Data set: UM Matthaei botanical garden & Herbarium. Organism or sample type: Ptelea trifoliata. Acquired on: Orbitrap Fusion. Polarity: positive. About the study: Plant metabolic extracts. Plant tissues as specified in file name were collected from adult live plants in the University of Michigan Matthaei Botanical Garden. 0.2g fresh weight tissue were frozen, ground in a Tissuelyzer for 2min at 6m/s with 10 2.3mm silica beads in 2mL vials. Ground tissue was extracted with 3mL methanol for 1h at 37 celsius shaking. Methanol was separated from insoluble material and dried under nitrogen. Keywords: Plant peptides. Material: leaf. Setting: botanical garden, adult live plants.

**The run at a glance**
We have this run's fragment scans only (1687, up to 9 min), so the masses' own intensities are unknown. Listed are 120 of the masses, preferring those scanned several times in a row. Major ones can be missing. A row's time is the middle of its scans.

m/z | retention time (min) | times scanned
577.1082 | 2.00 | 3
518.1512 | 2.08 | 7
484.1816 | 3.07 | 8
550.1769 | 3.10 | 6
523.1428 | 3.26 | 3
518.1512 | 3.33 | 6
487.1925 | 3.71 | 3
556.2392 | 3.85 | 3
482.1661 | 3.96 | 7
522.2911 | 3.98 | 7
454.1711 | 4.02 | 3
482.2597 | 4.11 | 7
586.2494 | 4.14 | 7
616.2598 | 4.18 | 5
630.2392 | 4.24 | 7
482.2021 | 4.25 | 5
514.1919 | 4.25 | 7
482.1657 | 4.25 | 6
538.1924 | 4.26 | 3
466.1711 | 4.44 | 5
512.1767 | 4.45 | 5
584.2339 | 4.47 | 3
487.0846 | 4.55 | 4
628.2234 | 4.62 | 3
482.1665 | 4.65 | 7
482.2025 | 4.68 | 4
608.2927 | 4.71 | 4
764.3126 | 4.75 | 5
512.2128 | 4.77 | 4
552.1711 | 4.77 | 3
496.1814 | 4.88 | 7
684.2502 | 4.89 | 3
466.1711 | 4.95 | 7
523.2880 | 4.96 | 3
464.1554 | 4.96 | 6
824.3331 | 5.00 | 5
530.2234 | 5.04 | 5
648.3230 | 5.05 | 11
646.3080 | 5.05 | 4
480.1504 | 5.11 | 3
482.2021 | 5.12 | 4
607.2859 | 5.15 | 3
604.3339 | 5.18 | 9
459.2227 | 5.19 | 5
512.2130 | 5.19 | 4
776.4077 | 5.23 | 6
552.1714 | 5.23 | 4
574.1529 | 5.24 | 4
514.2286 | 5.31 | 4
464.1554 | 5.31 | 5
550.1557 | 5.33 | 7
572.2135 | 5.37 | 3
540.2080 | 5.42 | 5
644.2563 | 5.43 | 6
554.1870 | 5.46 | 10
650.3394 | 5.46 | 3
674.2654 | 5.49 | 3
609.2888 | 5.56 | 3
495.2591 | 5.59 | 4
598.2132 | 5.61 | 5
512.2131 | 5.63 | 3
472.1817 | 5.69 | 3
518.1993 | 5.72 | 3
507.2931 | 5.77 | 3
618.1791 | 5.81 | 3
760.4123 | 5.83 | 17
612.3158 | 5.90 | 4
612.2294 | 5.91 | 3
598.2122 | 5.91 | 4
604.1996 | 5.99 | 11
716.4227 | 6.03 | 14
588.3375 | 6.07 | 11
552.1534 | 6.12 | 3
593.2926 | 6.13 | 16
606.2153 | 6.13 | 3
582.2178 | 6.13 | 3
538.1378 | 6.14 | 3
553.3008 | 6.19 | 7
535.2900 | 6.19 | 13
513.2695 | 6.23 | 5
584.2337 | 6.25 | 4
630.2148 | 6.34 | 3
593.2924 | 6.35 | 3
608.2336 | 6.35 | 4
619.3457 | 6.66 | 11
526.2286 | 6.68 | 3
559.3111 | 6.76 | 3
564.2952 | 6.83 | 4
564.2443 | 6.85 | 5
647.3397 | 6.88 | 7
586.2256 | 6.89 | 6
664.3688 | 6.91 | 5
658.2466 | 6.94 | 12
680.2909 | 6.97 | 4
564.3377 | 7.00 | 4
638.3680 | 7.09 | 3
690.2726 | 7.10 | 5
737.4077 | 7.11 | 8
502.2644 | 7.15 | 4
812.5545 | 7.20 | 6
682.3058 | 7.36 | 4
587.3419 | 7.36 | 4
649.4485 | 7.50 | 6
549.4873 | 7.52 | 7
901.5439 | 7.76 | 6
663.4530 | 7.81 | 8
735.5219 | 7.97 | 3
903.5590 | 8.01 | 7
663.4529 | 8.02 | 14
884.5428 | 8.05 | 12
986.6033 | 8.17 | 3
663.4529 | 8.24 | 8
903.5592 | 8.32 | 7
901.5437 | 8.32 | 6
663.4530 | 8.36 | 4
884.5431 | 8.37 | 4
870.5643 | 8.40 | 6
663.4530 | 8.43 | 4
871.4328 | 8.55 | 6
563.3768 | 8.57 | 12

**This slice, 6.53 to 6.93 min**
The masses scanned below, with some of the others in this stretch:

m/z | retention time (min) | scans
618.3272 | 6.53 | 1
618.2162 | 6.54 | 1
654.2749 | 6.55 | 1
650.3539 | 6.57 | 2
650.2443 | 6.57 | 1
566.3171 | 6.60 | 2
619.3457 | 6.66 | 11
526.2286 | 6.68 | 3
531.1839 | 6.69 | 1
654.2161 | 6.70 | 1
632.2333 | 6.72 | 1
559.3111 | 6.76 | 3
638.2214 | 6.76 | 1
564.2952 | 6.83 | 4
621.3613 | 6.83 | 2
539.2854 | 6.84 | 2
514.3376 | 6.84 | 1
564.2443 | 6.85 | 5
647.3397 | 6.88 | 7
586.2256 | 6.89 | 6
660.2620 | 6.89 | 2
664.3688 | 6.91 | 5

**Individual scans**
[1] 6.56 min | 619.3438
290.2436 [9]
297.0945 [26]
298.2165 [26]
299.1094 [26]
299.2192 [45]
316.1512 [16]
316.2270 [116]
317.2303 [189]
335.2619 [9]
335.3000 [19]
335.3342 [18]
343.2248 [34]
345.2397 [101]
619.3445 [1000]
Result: The ion is C32H52NaO10+. A better scan would help confirm this.

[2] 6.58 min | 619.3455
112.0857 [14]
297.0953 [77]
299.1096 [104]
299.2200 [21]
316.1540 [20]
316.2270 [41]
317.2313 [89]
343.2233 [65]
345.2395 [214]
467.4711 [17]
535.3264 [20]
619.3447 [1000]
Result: Likely formula C32H52O10 ([M+Na]+, ion C32H52NaO10+). A better scan would help confirm this. Estimated probability 0.86.
Annotated peaks:
619.3447 C32H52NaO10+ (precursor)
345.2395 C20H34NaO3+
343.2233 C20H32NaO3+
317.2313 C17H33O5+
299.2200 C15H32NaO4+
299.1096 C12H20NaO7+
297.0953 C12H18NaO7+

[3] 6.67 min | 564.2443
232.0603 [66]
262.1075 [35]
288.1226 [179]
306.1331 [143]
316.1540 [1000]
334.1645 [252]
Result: Likely formula C28H37NO11 ([M+H]+, ion C28H38NO11+). Estimated probability 0.73.
Annotated peaks:
334.1645 C18H24NO5+
316.1540 C18H22NO4+
306.1331 C16H20NO5+
288.1226 C16H18NO4+
232.0603 C12H10NO4+

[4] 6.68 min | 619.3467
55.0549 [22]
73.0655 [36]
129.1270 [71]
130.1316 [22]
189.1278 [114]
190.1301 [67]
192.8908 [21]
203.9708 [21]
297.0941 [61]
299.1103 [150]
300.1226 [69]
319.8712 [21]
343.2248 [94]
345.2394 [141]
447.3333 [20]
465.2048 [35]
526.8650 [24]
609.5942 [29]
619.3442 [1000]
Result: Likely formula C32H52O10 ([M+Na]+, ion C32H52NaO10+). A better scan would help confirm this. Estimated probability 0.86.
Annotated peaks:
619.3442 C32H52NaO10+ (precursor)
447.3333 C24H47O7+
345.2394 C20H34NaO3+
343.2248 C20H32NaO3+
299.1103 C12H20NaO7+
297.0941 C12H18NaO7+
189.1278 C13H17O+
129.1270 C8H17O+
73.0655 C4H9O+
55.0549 C4H7+

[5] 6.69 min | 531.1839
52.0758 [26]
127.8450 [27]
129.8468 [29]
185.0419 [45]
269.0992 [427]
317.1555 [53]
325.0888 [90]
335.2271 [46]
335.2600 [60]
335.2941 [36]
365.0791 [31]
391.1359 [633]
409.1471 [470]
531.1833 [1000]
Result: The ion is C25H32NaO11+. Estimated probability 0.98.
Annotated peaks:
531.1833 C25H32NaO11+ (precursor)
409.1471 C18H26NaO9+
391.1359 C18H24NaO8+
325.0888 C13H18NaO8+
317.1555 C22H21O2+
269.0992 C11H18NaO6+
185.0419 C6H10NaO5+

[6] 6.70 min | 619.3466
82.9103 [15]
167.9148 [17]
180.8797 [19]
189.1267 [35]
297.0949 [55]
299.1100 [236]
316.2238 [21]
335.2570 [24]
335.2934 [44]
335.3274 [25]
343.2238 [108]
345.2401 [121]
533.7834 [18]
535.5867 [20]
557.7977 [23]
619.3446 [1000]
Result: Likely formula C32H52O10 ([M+Na]+, ion C32H52NaO10+). Estimated probability 0.90.
Annotated peaks:
619.3446 C32H52NaO10+ (precursor)
345.2401 C20H34NaO3+
343.2238 C20H32NaO3+
335.3274 C21H44NaO+
299.1100 C12H20NaO7+
297.0949 C12H18NaO7+
189.1267 C13H17O+

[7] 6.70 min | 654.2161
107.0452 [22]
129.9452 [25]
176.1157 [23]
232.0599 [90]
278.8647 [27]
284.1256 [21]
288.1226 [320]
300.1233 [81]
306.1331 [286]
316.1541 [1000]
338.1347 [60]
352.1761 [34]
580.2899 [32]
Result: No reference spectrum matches. Formula candidates: C28H36N3O15+, score 0.09.

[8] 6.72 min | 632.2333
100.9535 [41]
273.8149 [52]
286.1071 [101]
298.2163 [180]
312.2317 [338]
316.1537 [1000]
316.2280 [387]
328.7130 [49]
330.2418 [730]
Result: Best ion formula, uncertain: C29H39NNaO13+. Another ion of the same compound would help confirm this. Estimated probability 0.60.
Annotated peaks:
316.2280 C20H30NO2+
298.2163 C20H28NO+
286.1071 C16H16NO4+

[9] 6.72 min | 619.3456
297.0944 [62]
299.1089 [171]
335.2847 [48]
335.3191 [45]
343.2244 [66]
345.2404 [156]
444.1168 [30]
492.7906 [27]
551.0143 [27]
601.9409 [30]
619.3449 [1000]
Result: Likely formula C32H52O10 ([M+Na]+, ion C32H52NaO10+). Estimated probability 0.89.
Annotated peaks:
619.3449 C32H52NaO10+ (precursor)
345.2404 C20H34NaO3+
343.2244 C20H32NaO3+
299.1089 C12H20NaO7+
297.0944 C12H18NaO7+

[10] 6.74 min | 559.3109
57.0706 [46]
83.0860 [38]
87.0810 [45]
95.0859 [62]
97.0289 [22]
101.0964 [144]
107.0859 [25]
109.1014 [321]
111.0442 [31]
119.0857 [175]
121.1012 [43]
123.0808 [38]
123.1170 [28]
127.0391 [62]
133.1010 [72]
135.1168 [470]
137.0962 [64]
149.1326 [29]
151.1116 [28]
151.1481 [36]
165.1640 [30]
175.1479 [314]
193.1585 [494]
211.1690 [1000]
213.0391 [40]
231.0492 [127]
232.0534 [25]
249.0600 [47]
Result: Best ion formula, uncertain: C28H47O11+. Another ion of the same compound would help confirm this. Estimated probability 0.83.
Annotated peaks:
249.0600 C9H13O8+
231.0492 C9H11O7+
213.0391 C9H9O6+
211.1690 C13H23O2+
193.1585 C13H21O+
175.1479 C13H19+
137.0962 C9H13O+
135.1168 C10H15+
133.1010 C10H13+
127.0391 C6H7O3+
121.1012 C9H13+
119.0857 C9H11+
109.1014 C8H13+
101.0964 C6H13O+
95.0859 C7H11+
87.0810 C5H11O+
57.0706 C4H9+

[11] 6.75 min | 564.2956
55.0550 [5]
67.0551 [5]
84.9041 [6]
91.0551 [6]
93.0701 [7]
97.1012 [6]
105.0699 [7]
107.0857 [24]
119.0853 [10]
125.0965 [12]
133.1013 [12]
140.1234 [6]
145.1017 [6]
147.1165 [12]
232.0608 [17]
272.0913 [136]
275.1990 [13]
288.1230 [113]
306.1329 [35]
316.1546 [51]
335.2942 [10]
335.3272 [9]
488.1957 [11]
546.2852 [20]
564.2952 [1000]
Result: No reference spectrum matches. Formula candidates: C33H42NO7+, score 0.64; C28H47NNaO7S+, score 0.29. Under C33H42NO7+: fragment formulas: 546.2852 C33H40NO6+, 316.1546 C18H22NO4+, 306.1329 C16H20NO5+, 288.1230 C16H18NO4+, 272.0913 C15H14NO4+, 232.0608 C12H10NO4+, 147.1165 C11H15+, 145.1017 C11H13+, 133.1013 C10H13+, 125.0965 C8H13O+, 119.0853 C9H11+, 107.0857 C8H11+, 105.0699 C8H9+, 97.1012 C7H13+, 93.0701 C7H9+, 91.0551 C7H7+. Losses from the precursor: H2O to 546.2852.

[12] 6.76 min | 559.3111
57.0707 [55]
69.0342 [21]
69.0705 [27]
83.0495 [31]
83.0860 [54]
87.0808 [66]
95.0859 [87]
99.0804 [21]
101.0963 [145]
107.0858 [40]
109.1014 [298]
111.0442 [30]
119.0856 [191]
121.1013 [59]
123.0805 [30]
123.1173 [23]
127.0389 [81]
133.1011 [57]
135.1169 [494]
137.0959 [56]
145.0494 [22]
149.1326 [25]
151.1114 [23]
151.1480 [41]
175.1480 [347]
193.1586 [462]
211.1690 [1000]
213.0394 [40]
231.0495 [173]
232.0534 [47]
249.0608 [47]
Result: Best ion formula, uncertain: C28H47O11+. Another ion of the same compound would help confirm this. Estimated probability 0.75.
Annotated peaks:
249.0608 C9H13O8+
231.0495 C9H11O7+
213.0394 C9H9O6+
211.1690 C13H23O2+
193.1586 C13H21O+
175.1480 C13H19+
151.1480 C11H19+
137.0959 C9H13O+
135.1169 C10H15+
133.1011 C10H13+
127.0389 C6H7O3+
121.1013 C9H13+
119.0856 C9H11+
109.1014 C8H13+
101.0963 C6H13O+
95.0859 C7H11+
87.0808 C5H11O+
83.0860 C6H11+
57.0707 C4H9+

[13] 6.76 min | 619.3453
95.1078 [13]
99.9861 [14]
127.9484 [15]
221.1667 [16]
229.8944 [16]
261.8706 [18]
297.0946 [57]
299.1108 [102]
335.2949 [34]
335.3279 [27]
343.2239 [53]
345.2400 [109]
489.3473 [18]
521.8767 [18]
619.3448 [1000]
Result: Likely formula C32H52O10 ([M+Na]+, ion C32H52NaO10+). Estimated probability 0.90.
Annotated peaks:
619.3448 C32H52NaO10+ (precursor)
345.2400 C20H34NaO3+
343.2239 C20H32NaO3+
335.3279 C21H44NaO+
335.2949 C22H39O2+
299.1108 C12H20NaO7+
297.0946 C12H18NaO7+

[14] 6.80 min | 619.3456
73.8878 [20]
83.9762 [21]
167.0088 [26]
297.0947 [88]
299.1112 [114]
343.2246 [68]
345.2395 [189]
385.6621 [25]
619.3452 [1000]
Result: Likely formula C32H52O10 ([M+Na]+, ion C32H52NaO10+). Estimated probability 0.91.
Annotated peaks:
619.3452 C32H52NaO10+ (precursor)
345.2395 C20H34NaO3+
343.2246 C20H32NaO3+
299.1112 C12H20NaO7+
297.0947 C12H18NaO7+

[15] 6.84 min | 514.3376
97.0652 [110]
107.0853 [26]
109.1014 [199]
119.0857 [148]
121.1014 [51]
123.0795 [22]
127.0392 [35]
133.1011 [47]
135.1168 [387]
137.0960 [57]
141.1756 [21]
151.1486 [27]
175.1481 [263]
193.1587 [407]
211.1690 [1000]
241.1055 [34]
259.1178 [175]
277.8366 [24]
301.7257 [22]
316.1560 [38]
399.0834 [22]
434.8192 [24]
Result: Likely formula C27H44O8 ([M+NH4]+, ion C27H48NO8+). Estimated probability 0.91.
Annotated peaks:
259.1178 C12H19O6+
211.1690 C13H23O2+
193.1587 C13H21O+
175.1481 C13H19+
137.0960 C9H13O+
135.1168 C10H15+
133.1011 C10H13+
121.1014 C9H13+
119.0857 C9H11+
109.1014 C8H13+
97.0652 C6H9O+

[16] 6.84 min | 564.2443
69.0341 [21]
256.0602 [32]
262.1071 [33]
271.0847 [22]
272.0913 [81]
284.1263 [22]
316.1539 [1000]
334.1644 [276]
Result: Likely formula C28H37NO11 ([M+H]+, ion C28H38NO11+). Estimated probability 0.72.
Annotated peaks:
334.1644 C18H24NO5+
316.1539 C18H22NO4+
272.0913 C15H14NO4+

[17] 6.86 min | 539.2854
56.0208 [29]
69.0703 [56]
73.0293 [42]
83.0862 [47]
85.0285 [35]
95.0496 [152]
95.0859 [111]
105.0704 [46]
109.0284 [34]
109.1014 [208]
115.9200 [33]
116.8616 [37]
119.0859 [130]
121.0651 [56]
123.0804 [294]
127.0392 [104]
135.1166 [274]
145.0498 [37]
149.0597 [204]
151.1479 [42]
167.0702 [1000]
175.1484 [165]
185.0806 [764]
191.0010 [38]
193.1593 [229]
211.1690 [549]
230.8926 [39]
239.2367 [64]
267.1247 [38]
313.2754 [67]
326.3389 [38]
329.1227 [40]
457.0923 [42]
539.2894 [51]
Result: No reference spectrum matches. Formula candidates: C28H43O10+, score 0.83. Under C28H43O10+: fragments: 329.1227 C15H21O8+, 313.2754 C19H37O3+, 239.2367 C16H31O+, 211.1690 C13H23O2+, 193.1593 C13H21O+, 185.0806 C9H13O4+, 175.1484 C13H19+, 167.0702 C9H11O3+, 151.1479 C11H19+, 149.0597 C9H9O2+, 135.1166 C10H15+, 127.0392 C6H7O3+, 123.0804 C8H11O+, 121.0651 C8H9O+, 119.0859 C9H11+, 109.1014 C8H13+, 105.0704 C8H9+, 95.0859 C7H11+, 95.0496 C6H7O+, 83.0862 C6H11+, 73.0293 C3H5O2+, 69.0703 C5H9+.

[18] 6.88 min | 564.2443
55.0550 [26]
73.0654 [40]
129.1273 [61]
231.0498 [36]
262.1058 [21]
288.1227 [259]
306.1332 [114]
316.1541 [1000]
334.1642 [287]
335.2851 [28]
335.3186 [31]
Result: Likely formula C28H37NO11 ([M+H]+, ion C28H38NO11+). Estimated probability 0.72.
Annotated peaks:
334.1642 C18H24NO5+
316.1541 C18H22NO4+
306.1332 C16H20NO5+
288.1227 C16H18NO4+
129.1273 C8H17O+
73.0654 C4H9O+

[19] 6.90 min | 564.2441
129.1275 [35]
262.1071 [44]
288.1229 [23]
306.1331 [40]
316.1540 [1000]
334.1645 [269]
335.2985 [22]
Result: Likely formula C28H37NO11 ([M+H]+, ion C28H38NO11+). Estimated probability 0.72.
Annotated peaks:
334.1645 C18H24NO5+
316.1540 C18H22NO4+
306.1331 C16H20NO5+
262.1071 C14H16NO4+

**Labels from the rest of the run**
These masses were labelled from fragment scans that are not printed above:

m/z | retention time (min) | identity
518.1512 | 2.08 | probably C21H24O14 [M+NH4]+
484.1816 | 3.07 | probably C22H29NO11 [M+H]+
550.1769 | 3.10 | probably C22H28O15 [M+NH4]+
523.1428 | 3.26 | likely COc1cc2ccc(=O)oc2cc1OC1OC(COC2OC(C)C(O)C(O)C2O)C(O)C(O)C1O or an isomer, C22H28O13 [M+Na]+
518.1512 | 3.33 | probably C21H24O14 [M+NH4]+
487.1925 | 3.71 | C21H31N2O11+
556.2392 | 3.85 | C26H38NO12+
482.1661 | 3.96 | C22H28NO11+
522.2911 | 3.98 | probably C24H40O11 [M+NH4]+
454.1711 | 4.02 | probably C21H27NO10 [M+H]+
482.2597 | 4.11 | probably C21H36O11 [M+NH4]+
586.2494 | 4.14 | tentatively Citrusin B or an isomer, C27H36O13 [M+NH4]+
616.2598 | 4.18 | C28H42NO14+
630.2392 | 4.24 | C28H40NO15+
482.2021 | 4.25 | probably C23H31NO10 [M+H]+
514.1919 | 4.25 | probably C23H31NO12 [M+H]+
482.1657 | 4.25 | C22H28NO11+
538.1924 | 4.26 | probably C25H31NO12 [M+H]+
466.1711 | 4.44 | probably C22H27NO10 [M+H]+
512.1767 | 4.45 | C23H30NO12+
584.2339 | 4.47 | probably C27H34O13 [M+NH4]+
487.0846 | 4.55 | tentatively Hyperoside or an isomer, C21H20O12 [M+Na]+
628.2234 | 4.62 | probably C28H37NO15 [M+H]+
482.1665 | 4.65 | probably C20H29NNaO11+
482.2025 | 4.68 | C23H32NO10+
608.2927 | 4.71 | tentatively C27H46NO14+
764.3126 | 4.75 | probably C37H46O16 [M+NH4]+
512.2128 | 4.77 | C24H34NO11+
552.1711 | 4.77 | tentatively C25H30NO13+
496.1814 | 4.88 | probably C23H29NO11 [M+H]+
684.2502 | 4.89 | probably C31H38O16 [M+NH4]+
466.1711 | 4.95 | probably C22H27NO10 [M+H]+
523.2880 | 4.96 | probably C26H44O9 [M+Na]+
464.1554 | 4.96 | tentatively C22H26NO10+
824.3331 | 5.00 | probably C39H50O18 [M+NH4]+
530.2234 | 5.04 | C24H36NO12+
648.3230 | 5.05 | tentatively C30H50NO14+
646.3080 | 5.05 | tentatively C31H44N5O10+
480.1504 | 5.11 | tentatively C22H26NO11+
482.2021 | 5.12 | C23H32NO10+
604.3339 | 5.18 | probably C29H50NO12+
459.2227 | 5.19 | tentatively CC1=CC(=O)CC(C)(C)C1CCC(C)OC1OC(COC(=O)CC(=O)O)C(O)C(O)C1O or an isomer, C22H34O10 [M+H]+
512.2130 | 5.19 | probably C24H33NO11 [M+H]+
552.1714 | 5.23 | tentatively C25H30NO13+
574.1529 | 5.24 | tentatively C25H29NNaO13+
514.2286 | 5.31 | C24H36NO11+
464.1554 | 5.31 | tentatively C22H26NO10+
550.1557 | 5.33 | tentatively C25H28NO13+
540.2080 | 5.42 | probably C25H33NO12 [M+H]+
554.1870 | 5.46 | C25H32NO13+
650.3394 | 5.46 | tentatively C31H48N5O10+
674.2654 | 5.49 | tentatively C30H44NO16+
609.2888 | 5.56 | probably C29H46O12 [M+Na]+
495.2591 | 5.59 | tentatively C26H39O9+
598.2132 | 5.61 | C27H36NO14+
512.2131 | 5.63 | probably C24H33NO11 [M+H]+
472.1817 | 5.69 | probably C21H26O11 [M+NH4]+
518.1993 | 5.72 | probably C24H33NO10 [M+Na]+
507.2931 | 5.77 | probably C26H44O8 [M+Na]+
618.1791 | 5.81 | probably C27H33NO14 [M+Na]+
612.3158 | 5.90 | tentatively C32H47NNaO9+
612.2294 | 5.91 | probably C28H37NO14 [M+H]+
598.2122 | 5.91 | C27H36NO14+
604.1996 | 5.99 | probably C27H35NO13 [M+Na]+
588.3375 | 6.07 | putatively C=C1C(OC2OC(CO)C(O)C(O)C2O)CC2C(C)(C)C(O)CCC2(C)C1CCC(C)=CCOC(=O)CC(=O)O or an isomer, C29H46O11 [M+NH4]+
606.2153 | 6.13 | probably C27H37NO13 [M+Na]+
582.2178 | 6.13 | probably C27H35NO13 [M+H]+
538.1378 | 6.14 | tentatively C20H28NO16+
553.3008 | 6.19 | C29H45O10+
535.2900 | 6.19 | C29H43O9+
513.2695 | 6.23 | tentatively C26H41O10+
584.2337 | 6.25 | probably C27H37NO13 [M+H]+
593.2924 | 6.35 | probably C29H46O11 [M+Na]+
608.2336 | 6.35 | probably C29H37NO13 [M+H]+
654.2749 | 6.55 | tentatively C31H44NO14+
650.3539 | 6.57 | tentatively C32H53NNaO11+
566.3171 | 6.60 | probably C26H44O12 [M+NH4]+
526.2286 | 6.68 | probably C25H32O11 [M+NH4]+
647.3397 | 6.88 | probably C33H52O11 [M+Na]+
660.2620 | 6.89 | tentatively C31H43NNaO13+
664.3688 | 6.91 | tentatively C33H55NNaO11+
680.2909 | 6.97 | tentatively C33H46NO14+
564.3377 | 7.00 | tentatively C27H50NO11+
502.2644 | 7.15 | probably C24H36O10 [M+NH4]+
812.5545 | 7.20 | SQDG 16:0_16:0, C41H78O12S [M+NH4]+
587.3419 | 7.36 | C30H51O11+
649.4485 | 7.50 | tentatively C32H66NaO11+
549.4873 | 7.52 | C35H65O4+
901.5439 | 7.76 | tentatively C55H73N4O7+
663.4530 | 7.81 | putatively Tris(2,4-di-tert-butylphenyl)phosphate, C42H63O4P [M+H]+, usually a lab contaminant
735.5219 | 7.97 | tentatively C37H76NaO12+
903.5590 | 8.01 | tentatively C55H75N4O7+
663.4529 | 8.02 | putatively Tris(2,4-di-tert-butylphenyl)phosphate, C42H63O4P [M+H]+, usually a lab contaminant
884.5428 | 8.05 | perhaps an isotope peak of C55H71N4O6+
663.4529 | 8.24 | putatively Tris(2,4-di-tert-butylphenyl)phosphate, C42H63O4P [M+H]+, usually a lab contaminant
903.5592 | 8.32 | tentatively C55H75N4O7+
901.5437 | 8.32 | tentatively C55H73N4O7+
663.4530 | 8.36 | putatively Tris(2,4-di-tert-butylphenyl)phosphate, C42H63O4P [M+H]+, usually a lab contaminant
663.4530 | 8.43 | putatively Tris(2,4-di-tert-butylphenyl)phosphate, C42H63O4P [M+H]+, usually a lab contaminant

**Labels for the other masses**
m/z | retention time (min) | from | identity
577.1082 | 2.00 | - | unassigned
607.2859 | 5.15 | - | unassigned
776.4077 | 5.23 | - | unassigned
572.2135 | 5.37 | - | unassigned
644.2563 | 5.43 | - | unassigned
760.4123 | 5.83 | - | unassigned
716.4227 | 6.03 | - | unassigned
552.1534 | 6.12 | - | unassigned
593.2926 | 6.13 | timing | probably [M+Na]+ of the molecule that gives 588.3375 (C29H46O11)
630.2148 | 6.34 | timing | probably [M+Na]+ of the molecule that gives 608.2336 (C29H37NO13)
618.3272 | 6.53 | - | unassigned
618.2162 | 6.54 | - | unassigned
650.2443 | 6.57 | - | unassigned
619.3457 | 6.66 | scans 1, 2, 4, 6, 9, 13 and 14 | probably C32H52O10 [M+Na]+
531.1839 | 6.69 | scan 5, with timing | probably [M+Na]+ of the molecule that gives 526.2286 (C25H32O11)
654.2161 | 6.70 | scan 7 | unassigned
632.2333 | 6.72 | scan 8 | tentatively C29H39NNaO13+
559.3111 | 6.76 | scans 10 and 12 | tentatively C28H47O11+
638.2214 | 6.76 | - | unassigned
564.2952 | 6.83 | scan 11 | unassigned
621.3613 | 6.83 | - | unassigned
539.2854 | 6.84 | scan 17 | unassigned
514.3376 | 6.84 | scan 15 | probably C27H44O8 [M+NH4]+
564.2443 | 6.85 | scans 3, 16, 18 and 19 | probably C28H37NO11 [M+H]+
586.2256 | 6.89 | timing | probably [M+Na]+ of the molecule that gives 564.2443 (C28H37NO11)
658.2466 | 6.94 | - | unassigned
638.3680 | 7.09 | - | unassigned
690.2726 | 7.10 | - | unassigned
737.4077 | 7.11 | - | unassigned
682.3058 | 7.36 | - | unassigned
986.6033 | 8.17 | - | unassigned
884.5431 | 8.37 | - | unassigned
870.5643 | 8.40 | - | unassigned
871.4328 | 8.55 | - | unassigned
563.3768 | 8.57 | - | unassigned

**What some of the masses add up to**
- At 6.07 min, 2 masses probably come from one molecule, putatively C=C1C(OC2OC(CO)C(O)C(O)C2O)CC2C(C)(C)C(O)CCC2(C)C1CCC(C)=CCOC(=O)CC(=O)O or an isomer (C29H46O11): 588.3375 [M+NH4]+ and 593.2926 [M+Na]+.
- At 6.35 min, 2 masses probably come from one molecule, C29H37NO13: 608.2336 [M+H]+ and 630.2148 [M+Na]+.
- At 6.68 min, 2 masses probably come from one molecule, C25H32O11: 526.2286 [M+NH4]+ and 531.1839 [M+Na]+.
- At 6.85 min, 2 masses probably come from one molecule, C28H37NO11: 564.2443 [M+H]+ and 586.2256 [M+Na]+.